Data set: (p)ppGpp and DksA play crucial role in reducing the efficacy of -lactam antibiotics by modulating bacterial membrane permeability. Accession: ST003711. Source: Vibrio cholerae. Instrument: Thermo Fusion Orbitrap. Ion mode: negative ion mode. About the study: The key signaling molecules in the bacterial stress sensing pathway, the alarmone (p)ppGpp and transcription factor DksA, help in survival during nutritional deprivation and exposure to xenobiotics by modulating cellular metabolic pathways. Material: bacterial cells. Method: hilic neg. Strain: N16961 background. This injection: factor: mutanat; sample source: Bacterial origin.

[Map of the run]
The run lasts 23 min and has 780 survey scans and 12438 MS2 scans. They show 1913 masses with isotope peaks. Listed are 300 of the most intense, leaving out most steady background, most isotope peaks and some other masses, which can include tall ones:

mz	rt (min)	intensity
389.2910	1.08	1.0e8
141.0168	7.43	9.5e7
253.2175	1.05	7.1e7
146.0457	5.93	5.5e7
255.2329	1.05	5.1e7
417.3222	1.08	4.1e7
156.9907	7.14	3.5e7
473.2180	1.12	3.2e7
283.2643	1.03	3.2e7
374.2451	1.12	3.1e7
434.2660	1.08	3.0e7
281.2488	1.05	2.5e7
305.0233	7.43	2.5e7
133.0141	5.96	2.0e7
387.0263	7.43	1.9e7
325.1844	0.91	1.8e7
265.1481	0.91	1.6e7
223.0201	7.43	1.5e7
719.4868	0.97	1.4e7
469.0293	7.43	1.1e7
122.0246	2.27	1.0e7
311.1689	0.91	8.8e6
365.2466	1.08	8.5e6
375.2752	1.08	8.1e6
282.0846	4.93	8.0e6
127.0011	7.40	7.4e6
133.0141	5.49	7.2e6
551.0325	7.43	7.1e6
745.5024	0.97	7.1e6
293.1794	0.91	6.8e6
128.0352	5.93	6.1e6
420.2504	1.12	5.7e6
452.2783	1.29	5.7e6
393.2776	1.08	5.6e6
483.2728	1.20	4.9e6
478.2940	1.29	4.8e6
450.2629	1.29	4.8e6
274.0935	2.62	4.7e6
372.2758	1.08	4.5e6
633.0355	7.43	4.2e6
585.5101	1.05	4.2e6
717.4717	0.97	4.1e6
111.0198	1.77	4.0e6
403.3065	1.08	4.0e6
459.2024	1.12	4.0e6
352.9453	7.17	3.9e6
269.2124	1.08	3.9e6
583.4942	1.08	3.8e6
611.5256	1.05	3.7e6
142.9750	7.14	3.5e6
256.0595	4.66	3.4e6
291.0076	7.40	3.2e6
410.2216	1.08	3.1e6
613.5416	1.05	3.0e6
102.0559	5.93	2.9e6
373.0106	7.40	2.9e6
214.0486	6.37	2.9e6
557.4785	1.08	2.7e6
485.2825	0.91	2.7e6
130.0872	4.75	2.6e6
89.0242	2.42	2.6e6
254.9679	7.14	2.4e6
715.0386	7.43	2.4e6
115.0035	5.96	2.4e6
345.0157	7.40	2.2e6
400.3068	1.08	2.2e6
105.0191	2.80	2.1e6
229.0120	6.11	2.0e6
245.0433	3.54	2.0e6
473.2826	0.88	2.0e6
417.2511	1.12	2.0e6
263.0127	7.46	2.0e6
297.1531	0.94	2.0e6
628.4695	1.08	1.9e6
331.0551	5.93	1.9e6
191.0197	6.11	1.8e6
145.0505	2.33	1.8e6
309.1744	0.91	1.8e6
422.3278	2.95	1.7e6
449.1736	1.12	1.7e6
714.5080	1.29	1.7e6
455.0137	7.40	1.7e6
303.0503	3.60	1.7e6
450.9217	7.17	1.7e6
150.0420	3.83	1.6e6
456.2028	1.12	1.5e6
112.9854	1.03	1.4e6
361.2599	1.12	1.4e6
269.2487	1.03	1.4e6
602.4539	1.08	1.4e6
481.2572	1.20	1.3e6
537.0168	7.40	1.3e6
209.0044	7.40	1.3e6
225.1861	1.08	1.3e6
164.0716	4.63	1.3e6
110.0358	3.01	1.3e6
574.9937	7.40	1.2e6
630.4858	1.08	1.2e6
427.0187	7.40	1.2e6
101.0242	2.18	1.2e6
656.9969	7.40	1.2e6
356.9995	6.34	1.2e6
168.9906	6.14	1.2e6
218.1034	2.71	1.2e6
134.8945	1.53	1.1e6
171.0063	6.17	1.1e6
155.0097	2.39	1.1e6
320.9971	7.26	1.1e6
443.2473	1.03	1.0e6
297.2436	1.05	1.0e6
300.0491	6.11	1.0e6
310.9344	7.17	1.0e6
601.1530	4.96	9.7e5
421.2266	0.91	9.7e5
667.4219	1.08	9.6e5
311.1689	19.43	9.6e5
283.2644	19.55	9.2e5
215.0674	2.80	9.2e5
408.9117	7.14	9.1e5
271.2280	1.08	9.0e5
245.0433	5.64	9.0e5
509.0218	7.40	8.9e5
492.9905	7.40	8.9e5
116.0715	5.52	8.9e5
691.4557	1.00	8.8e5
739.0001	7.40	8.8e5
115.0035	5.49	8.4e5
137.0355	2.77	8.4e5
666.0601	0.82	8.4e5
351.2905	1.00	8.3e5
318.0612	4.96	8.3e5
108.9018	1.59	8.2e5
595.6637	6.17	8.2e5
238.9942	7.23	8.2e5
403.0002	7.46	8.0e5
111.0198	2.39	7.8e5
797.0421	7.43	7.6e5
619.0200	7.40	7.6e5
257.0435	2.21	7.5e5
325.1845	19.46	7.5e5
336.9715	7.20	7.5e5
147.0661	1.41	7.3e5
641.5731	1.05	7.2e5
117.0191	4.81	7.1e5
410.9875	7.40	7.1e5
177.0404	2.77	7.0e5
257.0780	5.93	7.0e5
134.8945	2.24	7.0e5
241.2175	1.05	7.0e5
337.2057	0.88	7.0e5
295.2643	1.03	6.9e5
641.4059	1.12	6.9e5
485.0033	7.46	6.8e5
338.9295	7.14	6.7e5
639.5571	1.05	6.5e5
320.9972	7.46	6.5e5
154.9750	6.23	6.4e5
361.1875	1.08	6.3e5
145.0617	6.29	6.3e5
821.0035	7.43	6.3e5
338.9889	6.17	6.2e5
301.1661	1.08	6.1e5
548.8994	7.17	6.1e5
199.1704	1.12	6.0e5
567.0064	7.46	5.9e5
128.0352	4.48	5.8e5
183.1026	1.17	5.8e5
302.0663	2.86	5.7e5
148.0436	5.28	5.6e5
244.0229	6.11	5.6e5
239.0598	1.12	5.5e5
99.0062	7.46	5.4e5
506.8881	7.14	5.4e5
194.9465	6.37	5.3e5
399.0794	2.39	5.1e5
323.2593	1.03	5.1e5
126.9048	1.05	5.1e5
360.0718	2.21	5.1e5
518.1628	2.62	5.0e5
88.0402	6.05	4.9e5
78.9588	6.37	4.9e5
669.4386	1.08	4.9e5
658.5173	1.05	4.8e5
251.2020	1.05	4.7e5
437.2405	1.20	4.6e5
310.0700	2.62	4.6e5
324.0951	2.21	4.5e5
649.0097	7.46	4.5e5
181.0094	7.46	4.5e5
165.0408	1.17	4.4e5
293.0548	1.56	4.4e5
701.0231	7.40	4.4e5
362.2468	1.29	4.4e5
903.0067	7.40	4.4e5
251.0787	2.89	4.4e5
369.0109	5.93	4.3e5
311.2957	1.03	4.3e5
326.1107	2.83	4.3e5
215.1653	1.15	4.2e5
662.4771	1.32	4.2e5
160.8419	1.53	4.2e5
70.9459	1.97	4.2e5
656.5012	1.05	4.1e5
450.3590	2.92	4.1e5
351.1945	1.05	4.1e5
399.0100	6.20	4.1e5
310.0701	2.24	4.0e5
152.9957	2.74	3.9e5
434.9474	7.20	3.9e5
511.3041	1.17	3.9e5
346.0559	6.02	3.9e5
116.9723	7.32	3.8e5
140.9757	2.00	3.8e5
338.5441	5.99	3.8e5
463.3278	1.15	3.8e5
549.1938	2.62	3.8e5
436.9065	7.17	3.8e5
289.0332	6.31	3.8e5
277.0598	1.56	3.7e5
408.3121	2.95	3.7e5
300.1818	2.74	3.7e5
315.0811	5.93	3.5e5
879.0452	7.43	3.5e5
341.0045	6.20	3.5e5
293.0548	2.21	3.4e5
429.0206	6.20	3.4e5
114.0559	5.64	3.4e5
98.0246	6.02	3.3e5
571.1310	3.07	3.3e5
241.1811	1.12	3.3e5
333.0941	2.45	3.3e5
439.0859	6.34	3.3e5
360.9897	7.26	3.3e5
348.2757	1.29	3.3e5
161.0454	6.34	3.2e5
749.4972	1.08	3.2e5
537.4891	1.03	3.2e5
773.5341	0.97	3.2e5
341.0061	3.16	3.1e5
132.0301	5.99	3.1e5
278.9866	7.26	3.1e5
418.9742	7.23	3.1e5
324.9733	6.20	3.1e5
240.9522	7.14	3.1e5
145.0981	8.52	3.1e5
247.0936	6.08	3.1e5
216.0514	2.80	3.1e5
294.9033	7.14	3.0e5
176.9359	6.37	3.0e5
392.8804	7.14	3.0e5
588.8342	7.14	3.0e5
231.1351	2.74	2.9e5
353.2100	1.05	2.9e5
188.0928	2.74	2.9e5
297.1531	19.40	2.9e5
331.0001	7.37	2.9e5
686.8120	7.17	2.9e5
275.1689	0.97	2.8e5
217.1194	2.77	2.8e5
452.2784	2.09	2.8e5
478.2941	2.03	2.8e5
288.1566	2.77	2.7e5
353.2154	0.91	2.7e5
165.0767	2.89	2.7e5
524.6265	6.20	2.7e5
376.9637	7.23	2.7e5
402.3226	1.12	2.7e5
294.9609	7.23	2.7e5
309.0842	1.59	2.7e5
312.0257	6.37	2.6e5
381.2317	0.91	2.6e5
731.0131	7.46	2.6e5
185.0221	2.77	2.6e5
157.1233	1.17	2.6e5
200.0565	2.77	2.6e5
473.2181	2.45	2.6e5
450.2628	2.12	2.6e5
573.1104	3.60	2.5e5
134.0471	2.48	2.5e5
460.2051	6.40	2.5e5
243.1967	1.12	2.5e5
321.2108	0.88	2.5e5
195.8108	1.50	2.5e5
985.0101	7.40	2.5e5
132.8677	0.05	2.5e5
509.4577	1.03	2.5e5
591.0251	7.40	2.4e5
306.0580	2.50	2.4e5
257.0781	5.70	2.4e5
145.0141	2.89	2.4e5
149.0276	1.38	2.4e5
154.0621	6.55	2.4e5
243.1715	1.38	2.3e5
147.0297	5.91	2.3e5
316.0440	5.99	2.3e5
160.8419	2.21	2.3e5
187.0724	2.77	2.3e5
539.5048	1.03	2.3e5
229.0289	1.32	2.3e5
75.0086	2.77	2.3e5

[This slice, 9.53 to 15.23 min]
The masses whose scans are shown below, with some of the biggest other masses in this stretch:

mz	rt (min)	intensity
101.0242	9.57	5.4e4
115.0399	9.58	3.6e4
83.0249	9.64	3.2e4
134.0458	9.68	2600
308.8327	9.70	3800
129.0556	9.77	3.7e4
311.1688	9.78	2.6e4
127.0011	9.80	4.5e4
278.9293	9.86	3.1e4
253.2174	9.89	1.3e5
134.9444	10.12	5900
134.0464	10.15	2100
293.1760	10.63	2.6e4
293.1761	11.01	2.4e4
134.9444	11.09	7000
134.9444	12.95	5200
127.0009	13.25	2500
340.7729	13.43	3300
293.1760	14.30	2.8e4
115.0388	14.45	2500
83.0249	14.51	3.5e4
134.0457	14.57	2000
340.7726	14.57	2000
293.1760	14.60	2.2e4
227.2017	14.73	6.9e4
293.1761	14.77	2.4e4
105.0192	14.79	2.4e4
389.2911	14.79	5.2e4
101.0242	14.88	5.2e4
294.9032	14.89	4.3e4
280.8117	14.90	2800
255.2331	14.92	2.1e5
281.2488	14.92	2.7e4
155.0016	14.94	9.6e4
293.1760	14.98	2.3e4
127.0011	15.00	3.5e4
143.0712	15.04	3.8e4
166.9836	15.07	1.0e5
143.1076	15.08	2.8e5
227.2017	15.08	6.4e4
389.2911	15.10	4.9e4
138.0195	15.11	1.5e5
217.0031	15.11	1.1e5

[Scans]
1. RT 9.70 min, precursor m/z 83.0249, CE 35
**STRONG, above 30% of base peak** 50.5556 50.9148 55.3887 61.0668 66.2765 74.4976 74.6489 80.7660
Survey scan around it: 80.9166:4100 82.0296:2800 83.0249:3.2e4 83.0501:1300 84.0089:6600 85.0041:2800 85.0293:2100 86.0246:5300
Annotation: Tentative composition C3H3N2O-. A better scan would help confirm this. Some main peaks are unassigned, so the spectrum may be mixed.

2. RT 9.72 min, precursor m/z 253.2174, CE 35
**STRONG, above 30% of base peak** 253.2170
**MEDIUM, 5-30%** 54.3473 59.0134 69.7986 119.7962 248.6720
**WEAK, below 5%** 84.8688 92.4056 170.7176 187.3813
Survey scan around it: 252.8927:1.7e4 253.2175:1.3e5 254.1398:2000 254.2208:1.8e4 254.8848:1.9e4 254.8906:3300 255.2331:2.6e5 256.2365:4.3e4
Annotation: Tentative composition C16H29O2-. A better scan would help confirm this.

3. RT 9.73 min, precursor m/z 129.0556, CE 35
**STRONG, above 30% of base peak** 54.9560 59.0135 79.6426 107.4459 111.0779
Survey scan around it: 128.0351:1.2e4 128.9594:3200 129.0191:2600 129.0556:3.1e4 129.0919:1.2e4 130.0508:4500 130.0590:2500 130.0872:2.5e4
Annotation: Tentative composition C6H9O3-. Some main peaks are unassigned, so the spectrum may be mixed.

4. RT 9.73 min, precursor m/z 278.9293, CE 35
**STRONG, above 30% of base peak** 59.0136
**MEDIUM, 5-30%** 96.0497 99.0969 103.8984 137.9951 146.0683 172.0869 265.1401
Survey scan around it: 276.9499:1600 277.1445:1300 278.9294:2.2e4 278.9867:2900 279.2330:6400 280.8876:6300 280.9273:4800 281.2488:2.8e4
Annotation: Reads as salt cluster ion (C4H6O8ClNaK-). A better scan would help confirm this.

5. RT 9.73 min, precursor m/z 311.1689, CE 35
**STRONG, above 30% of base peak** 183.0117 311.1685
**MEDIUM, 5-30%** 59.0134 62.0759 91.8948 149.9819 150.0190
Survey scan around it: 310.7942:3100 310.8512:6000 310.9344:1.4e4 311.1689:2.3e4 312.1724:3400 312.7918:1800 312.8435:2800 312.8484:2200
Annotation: Tentative composition C17H27O3S-. A better scan would help confirm this.
Peak formulas, by exact mass:
  59.0134 C2H3O2-
  183.0117 C8H7O3S- (C9H20 lost)
  311.1685 C17H27O3S- (precursor)

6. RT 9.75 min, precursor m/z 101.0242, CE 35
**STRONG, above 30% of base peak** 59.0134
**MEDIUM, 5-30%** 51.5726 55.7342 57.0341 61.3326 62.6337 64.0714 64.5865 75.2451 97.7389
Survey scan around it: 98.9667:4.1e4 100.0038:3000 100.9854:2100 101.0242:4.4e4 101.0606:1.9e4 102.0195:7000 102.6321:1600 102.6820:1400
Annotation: Tentative composition C4H5O3-. Some main peaks are unassigned, so the spectrum may be mixed.

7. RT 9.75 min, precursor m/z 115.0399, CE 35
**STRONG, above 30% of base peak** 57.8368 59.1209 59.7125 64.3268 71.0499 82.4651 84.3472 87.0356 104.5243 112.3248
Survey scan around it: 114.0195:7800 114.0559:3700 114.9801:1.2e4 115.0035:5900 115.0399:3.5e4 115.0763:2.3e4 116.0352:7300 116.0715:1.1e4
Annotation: Likely formula C5H8O3 ([M-H]-, ion C5H7O3-). Some main peaks are unassigned, so the spectrum may be mixed. The spectrum may be mixed.

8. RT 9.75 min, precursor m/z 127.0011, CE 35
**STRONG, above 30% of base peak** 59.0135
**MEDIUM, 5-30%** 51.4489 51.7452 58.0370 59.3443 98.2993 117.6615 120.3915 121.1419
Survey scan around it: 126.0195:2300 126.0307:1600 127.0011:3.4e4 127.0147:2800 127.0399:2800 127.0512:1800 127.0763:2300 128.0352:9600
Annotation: Ion formula C3H4NaO4-; adduct and structure open. Another ion of the same compound would help confirm this. Some main peaks are unassigned, so the spectrum may be mixed.

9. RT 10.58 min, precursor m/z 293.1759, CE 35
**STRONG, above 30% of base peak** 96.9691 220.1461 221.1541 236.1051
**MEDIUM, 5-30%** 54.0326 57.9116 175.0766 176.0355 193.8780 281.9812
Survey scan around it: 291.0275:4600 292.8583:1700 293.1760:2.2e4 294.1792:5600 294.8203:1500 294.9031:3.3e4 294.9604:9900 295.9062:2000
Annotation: Ion formula C17H25O4-; adduct and structure open.
Peak formulas, by exact mass:
  175.0766 C11H11O2- (C6H14O2 lost)
  220.1461 C14H20O2-•
  221.1541 C14H21O2- (C3H4O2 lost)
  236.1051 C13H16O4-•

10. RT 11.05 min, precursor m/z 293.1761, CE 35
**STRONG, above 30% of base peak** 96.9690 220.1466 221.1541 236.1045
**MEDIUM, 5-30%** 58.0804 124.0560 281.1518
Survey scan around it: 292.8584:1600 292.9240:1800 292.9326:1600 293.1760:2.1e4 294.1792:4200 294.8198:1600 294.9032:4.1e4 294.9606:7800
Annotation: Ion formula C17H25O4-; adduct and structure open.
Peak formulas, by exact mass:
  220.1466 C14H20O2-•
  221.1541 C14H21O2- (C3H4O2 lost)
  236.1045 C13H16O4-•

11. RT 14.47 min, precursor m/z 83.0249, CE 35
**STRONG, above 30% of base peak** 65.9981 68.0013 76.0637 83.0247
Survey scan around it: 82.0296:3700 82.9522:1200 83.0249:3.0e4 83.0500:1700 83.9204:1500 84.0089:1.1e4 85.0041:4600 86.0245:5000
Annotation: Ion formula C3H3N2O-; adduct and structure open.
Peak formulas, by exact mass:
  65.9981 C3NO- (NH3 lost)
  68.0013 C2N2O-•
  83.0247 C3H3N2O- (precursor)

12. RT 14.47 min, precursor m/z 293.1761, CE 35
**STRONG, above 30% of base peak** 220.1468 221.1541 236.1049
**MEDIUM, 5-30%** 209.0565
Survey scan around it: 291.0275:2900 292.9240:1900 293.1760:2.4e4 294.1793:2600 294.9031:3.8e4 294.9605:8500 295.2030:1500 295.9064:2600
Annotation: Ion formula C17H25O4-; adduct and structure open.
Peak formulas, by exact mass:
  220.1468 C14H20O2-•
  221.1541 C14H21O2- (C3H4O2 lost)
  236.1049 C13H16O4-•

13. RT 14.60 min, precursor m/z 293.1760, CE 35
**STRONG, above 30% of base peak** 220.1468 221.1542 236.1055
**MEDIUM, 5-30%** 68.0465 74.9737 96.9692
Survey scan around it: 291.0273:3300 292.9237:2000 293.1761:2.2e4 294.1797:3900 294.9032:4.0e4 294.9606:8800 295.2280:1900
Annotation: Ion formula C17H25O4-; adduct and structure open.
Peak formulas, by exact mass:
  220.1468 C14H20O2-•
  221.1542 C14H21O2- (C3H4O2 lost)
  236.1055 C13H16O4-•

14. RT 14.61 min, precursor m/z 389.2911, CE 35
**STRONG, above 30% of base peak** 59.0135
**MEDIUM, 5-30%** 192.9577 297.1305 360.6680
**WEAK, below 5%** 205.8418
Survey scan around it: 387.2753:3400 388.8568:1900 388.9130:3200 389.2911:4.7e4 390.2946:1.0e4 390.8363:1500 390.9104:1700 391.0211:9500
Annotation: Ion formula C21H41O6-; adduct and structure open.
Peak formulas, by exact mass:
  59.0135 C2H3O2-

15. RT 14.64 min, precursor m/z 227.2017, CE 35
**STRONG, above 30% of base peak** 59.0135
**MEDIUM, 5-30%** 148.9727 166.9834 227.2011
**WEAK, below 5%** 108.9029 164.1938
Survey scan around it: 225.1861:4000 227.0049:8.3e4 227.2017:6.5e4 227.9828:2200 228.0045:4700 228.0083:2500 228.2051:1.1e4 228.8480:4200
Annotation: Likely formula C14H28O2 ([M-H]-, ion C14H27O2-). Likely class: Fatty Acyls.
Ranked candidates for C14H28O2 [M-H]-:
  11% Dodecyl acetate, CCCCCCCCCCCCOC(C)=O
  10% Myristic acid, CCCCCCCCCCCCCC(=O)O
  79% something else
Peak formulas, by exact mass:
  59.0135 C2H3O2- (C12H24 lost)
  227.2011 C14H27O2- (precursor)

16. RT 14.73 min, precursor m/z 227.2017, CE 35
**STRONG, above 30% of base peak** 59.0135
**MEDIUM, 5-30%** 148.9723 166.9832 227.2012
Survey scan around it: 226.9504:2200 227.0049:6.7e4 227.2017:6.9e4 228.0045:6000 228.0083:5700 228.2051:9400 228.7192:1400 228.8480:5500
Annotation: Likely formula C14H28O2 ([M-H]-, ion C14H27O2-). Likely class: Fatty Acyls.
Ranked candidates for C14H28O2 [M-H]-:
  11% Dodecyl acetate, CCCCCCCCCCCCOC(C)=O
  10% Myristic acid, CCCCCCCCCCCCCC(=O)O
  79% something else
Peak formulas, by exact mass:
  59.0135 C2H3O2- (C12H24 lost)
  227.2012 C14H27O2- (precursor)

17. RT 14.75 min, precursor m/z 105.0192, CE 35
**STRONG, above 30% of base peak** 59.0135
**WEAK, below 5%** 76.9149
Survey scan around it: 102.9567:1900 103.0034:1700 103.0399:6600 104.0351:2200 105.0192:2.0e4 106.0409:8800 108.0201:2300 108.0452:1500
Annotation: Ion formula C3H5O4-; adduct and structure open.
Peak formulas, by exact mass:
  59.0135 C2H3O2- (CH2O2 lost)

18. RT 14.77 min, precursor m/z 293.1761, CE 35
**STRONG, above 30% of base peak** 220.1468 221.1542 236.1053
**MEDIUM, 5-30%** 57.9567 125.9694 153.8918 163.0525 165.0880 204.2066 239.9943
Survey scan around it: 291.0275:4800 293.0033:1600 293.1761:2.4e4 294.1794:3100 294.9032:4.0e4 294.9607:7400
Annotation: Ion formula C17H25O4-; adduct and structure open.
Peak formulas, by exact mass:
  220.1468 C14H20O2-•
  221.1542 C14H21O2- (C3H4O2 lost)
  236.1053 C13H16O4-•

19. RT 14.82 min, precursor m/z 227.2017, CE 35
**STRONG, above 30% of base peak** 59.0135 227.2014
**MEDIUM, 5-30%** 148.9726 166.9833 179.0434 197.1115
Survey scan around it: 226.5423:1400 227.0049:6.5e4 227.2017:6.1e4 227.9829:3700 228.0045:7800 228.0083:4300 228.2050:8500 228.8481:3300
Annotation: Likely formula C14H28O2 ([M-H]-, ion C14H27O2-). Likely class: Fatty Acyls.
Ranked candidates for C14H28O2 [M-H]-:
  11% Dodecyl acetate, CCCCCCCCCCCCOC(C)=O
  10% Myristic acid, CCCCCCCCCCCCCC(=O)O
  79% something else
Peak formulas, by exact mass:
  59.0135 C2H3O2- (C12H24 lost)
  227.2014 C14H27O2- (precursor)

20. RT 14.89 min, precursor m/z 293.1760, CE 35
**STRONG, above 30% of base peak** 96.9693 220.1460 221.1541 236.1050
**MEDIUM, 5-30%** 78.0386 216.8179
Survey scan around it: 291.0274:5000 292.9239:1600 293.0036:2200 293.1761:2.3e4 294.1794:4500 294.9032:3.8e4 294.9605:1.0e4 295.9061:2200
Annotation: Ion formula C17H25O4-; adduct and structure open.
Peak formulas, by exact mass:
  220.1460 C14H20O2-•
  221.1541 C14H21O2- (C3H4O2 lost)
  236.1050 C13H16O4-•

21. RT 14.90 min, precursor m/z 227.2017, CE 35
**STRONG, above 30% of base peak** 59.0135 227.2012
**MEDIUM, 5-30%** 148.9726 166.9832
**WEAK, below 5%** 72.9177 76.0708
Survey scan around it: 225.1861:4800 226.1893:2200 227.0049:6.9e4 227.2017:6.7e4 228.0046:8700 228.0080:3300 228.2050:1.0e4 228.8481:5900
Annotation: Likely formula C14H28O2 ([M-H]-, ion C14H27O2-). Likely class: Fatty Acyls.
Ranked candidates for C14H28O2 [M-H]-:
  11% Dodecyl acetate, CCCCCCCCCCCCOC(C)=O
  10% Myristic acid, CCCCCCCCCCCCCC(=O)O
  79% something else
Peak formulas, by exact mass:
  59.0135 C2H3O2- (C12H24 lost)
  227.2012 C14H27O2- (precursor)

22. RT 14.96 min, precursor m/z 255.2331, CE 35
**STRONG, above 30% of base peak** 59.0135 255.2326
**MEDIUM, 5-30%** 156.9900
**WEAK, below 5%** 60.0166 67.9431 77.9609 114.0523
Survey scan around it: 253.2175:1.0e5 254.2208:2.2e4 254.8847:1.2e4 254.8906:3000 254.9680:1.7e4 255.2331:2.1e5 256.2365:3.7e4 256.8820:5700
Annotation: Likely formula C16H32O2 ([M-H]-, ion C16H31O2-). Likely class: Fatty Acyls.
Peak formulas, by exact mass:
  59.0135 C2H3O2- (C14H28 lost)
  255.2326 C16H31O2- (precursor)

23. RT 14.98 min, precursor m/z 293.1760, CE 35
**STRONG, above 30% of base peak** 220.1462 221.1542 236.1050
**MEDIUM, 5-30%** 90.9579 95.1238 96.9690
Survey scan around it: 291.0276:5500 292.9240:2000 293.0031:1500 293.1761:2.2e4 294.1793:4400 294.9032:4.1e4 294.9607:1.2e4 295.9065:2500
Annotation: Ion formula C17H25O4-; adduct and structure open.
Peak formulas, by exact mass:
  220.1462 C14H20O2-•
  221.1542 C14H21O2- (C3H4O2 lost)
  236.1050 C13H16O4-•

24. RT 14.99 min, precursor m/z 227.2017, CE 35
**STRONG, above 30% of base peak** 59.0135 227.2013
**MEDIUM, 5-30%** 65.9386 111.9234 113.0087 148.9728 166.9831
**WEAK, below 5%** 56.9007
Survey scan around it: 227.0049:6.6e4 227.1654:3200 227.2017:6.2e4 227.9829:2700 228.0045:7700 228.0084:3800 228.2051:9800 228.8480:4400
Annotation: Likely formula C14H28O2 ([M-H]-, ion C14H27O2-). Likely class: Fatty Acyls.
Ranked candidates for C14H28O2 [M-H]-:
  11% Dodecyl acetate, CCCCCCCCCCCCOC(C)=O
  10% Myristic acid, CCCCCCCCCCCCCC(=O)O
  79% something else
Peak formulas, by exact mass:
  59.0135 C2H3O2- (C12H24 lost)
  227.2013 C14H27O2- (precursor)

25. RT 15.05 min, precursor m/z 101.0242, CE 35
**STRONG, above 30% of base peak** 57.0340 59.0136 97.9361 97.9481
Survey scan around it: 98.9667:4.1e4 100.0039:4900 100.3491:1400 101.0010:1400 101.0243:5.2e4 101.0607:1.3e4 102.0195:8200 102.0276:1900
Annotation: Ion formula C4H5O3-; adduct and structure open.
Peak formulas, by exact mass:
  57.0340 C3H5O- (CO2 lost)
  59.0136 C2H3O2- (C2H2O lost)

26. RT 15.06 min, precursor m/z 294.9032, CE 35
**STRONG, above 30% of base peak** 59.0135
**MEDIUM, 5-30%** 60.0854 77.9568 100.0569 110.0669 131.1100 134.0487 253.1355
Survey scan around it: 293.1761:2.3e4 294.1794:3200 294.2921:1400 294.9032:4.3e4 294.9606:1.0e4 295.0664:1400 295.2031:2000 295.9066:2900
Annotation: Reads as salt cluster ion (C4H6O8ClK2-). A better scan would help confirm this.

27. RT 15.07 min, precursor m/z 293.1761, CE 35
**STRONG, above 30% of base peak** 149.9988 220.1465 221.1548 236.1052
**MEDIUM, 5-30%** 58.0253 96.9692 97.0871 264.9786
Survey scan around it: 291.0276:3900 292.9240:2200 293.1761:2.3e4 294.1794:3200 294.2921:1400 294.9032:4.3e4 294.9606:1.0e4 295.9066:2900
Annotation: Ion formula C17H25O4-; adduct and structure open. A better scan would help confirm this.
Peak formulas, by exact mass:
  220.1465 C14H20O2-•
  221.1548 C14H21O2- (C3H4O2 lost)
  236.1052 C13H16O4-•

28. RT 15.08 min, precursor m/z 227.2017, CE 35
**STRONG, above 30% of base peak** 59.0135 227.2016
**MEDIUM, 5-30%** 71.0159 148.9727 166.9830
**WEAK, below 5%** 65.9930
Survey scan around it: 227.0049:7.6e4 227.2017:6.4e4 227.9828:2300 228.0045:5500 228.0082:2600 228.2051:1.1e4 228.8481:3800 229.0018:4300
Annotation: Likely formula C14H28O2 ([M-H]-, ion C14H27O2-). Likely class: Fatty Acyls.
Ranked candidates for C14H28O2 [M-H]-:
  11% Dodecyl acetate, CCCCCCCCCCCCOC(C)=O
  10% Myristic acid, CCCCCCCCCCCCCC(=O)O
  79% something else
Peak formulas, by exact mass:
  59.0135 C2H3O2- (C12H24 lost)
  227.2016 C14H27O2- (precursor)

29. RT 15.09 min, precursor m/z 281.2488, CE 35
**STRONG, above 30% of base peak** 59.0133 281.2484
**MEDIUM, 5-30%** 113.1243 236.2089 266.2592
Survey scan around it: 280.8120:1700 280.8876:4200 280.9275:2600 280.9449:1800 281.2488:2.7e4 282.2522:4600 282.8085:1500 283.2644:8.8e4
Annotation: Ion formula C18H33O2-; adduct and structure open.
Peak formulas, by exact mass:
  59.0133 C2H3O2-
  281.2484 C18H33O2- (precursor)

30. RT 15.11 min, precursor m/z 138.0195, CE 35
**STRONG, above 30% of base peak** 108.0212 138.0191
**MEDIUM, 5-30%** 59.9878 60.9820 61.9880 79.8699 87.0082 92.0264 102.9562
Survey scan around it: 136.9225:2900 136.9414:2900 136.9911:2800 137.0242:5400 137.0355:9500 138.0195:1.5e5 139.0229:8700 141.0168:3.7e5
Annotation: Ion formula C6H4NO3-; adduct and structure open.

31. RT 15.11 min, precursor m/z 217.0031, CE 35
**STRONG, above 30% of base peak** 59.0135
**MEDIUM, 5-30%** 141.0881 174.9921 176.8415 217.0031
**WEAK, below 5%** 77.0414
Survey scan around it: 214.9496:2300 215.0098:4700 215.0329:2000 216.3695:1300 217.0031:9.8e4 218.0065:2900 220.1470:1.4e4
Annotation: Neutral losses: C2H2O to 174.9921. Candidate ion formulas, none certain: C4H11O6P2- 0.23. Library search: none.

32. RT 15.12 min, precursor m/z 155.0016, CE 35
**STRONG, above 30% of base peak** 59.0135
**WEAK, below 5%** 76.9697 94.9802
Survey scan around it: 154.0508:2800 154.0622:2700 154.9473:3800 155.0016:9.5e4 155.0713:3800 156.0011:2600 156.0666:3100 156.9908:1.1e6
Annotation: Tentative composition C3H7O5S-. The call may need more than this one scan.
Ranked candidates for C3H8O5S [M-H]-:
  45% LLQ, O=S(=O)(O)CC(O)CO
  3% 2,2-dihydroxypropane-1-sulfonic acid, CC(O)(O)CS(=O)(=O)O
  52% something else
Peak formulas, by exact mass:
  59.0135 C2H3O2- (CH4O3S lost)

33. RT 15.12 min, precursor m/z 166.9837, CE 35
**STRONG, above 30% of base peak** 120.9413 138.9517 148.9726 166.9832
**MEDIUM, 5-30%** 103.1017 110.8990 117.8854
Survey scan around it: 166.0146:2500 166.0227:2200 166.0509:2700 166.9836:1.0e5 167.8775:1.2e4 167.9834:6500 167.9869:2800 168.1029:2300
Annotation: Reads as inorganic or metal-containing ion. A better scan would help confirm this.

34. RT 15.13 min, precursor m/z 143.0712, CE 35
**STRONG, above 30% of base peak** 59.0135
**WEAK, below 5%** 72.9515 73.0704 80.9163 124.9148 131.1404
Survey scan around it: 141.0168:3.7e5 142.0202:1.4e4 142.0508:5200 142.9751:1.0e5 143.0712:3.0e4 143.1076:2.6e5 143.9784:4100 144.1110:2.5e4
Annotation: Likely formula C7H12O3 ([M-H]-, ion C7H11O3-). The spectrum may be mixed.
Peak formulas, by exact mass:
  59.0135 C2H3O2- (C5H8O lost)

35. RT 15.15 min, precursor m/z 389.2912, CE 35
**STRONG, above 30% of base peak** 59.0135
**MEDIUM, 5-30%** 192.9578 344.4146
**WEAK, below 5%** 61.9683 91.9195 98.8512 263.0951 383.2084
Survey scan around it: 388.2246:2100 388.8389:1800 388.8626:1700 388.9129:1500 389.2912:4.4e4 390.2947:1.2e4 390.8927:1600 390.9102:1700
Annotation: Tentative composition C21H41O6-.
Peak formulas, by exact mass:
  59.0135 C2H3O2-

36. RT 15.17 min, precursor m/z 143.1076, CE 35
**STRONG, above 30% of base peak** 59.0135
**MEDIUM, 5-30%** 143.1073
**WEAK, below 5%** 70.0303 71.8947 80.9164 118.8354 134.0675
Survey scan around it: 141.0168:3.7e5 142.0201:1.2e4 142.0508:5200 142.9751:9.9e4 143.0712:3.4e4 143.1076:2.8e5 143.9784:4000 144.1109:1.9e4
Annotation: Likely formula C8H16O2 ([M-H]-, ion C8H15O2-).
Ranked candidates for C8H16O2 [M-H]-:
  25% Hexyl acetate, CCCCCCOC(C)=O
  75% something else
Peak formulas, by exact mass:
  59.0135 C2H3O2- (C6H12 lost)
  143.1073 C8H15O2- (precursor)

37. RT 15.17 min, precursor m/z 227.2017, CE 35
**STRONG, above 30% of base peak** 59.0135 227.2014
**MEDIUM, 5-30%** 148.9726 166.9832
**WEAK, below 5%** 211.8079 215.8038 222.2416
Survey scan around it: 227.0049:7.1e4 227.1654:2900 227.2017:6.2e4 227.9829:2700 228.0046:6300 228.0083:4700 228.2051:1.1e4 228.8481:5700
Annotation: Likely formula C14H28O2 ([M-H]-, ion C14H27O2-). Likely class: Fatty Acyls.
Ranked candidates for C14H28O2 [M-H]-:
  11% Dodecyl acetate, CCCCCCCCCCCCOC(C)=O
  10% Myristic acid, CCCCCCCCCCCCCC(=O)O
  79% something else
Peak formulas, by exact mass:
  59.0135 C2H3O2- (C12H24 lost)
  227.2014 C14H27O2- (precursor)

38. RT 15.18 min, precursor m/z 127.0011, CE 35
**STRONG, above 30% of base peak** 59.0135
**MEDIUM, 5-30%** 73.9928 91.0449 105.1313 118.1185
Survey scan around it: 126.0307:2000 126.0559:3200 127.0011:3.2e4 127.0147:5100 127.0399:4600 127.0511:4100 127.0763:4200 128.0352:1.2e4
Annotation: Likely formula C3H6O4 ([M+Na-2H]-, ion C3H4NaO4-). Another ion of the same compound would help confirm this.
Peak formulas, by exact mass:
  59.0135 C2H3O2- (CHNaO2 lost)

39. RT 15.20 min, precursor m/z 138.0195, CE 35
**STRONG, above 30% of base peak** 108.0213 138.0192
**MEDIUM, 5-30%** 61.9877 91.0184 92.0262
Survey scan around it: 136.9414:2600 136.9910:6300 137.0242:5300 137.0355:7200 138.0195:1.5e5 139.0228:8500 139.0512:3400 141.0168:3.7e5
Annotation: Ion formula C6H4NO3-; adduct and structure open.

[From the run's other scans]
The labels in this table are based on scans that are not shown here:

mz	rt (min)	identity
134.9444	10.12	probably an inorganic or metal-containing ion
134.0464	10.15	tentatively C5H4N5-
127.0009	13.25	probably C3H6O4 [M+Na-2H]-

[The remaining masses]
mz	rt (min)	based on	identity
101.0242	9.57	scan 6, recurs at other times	tentatively C4H5O3- (the spectrum may be mixed) (perhaps background, or a peak's tail)
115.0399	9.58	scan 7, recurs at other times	probably C5H8O3 [M-H]- (the spectrum may be mixed) (perhaps background, or a peak's tail)
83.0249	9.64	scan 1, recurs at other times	tentatively C3H3N2O- (the spectrum may be mixed) (perhaps background, or a peak's tail)
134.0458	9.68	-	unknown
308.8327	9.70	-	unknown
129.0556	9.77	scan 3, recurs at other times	tentatively C6H9O3- (the spectrum may be mixed) (perhaps background, or a peak's tail)
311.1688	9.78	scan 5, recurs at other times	tentatively C17H27O3S- (perhaps background, or a peak's tail)
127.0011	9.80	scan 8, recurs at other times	probably C3H4NaO4- (the spectrum may be mixed) (perhaps background, or a peak's tail)
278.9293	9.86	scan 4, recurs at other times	probably a salt cluster ion (perhaps background, or a peak's tail)
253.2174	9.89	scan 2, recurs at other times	tentatively C16H29O2- (perhaps background, or a peak's tail)
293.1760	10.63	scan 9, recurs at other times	C17H25O4- (perhaps background, or a peak's tail)
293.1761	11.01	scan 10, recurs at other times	C17H25O4- (perhaps background, or a peak's tail)
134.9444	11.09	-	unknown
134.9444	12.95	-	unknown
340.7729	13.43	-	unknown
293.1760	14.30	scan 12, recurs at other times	C17H25O4- (perhaps background, or a peak's tail)
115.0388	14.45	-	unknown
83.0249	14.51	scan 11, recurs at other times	C3H3N2O- (perhaps background, or a peak's tail)
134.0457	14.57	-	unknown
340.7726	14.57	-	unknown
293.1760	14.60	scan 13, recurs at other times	C17H25O4- (perhaps background, or a peak's tail)
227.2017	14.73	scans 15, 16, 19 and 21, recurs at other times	probably C14H28O2 [M-H]- (perhaps background, or a peak's tail)
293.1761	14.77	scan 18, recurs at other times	C17H25O4- (perhaps background, or a peak's tail)
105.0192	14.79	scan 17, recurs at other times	C3H5O4- (perhaps background, or a peak's tail)
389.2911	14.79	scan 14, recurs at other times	C21H41O6- (perhaps background, or a peak's tail)
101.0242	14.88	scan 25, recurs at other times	C4H5O3- (perhaps background, or a peak's tail)
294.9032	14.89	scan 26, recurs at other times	probably a salt cluster ion (perhaps background, or a peak's tail)
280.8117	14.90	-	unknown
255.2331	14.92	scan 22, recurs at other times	probably C16H32O2 [M-H]- (perhaps background, or a peak's tail)
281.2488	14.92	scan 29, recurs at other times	C18H33O2- (perhaps background, or a peak's tail)
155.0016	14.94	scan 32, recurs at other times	tentatively C3H7O5S- (perhaps background, or a peak's tail)
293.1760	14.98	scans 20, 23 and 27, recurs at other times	C17H25O4- (perhaps background, or a peak's tail)
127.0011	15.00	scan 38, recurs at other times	probably C3H6O4 [M+Na-2H]- (perhaps background, or a peak's tail)
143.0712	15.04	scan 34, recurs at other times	probably C7H12O3 [M-H]- (the spectrum may be mixed) (perhaps background, or a peak's tail)
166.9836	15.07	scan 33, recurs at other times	probably an inorganic or metal-containing ion (perhaps background, or a peak's tail)
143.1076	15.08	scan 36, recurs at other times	probably C8H16O2 [M-H]- (perhaps background, or a peak's tail)
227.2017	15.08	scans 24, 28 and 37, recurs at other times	probably C14H28O2 [M-H]- (perhaps background, or a peak's tail)
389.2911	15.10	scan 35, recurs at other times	tentatively C21H41O6- (perhaps background, or a peak's tail)
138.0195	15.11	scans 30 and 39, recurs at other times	probably C6H4NO3- (perhaps background, or a peak's tail)
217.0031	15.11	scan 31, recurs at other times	unknown (perhaps background, or a peak's tail)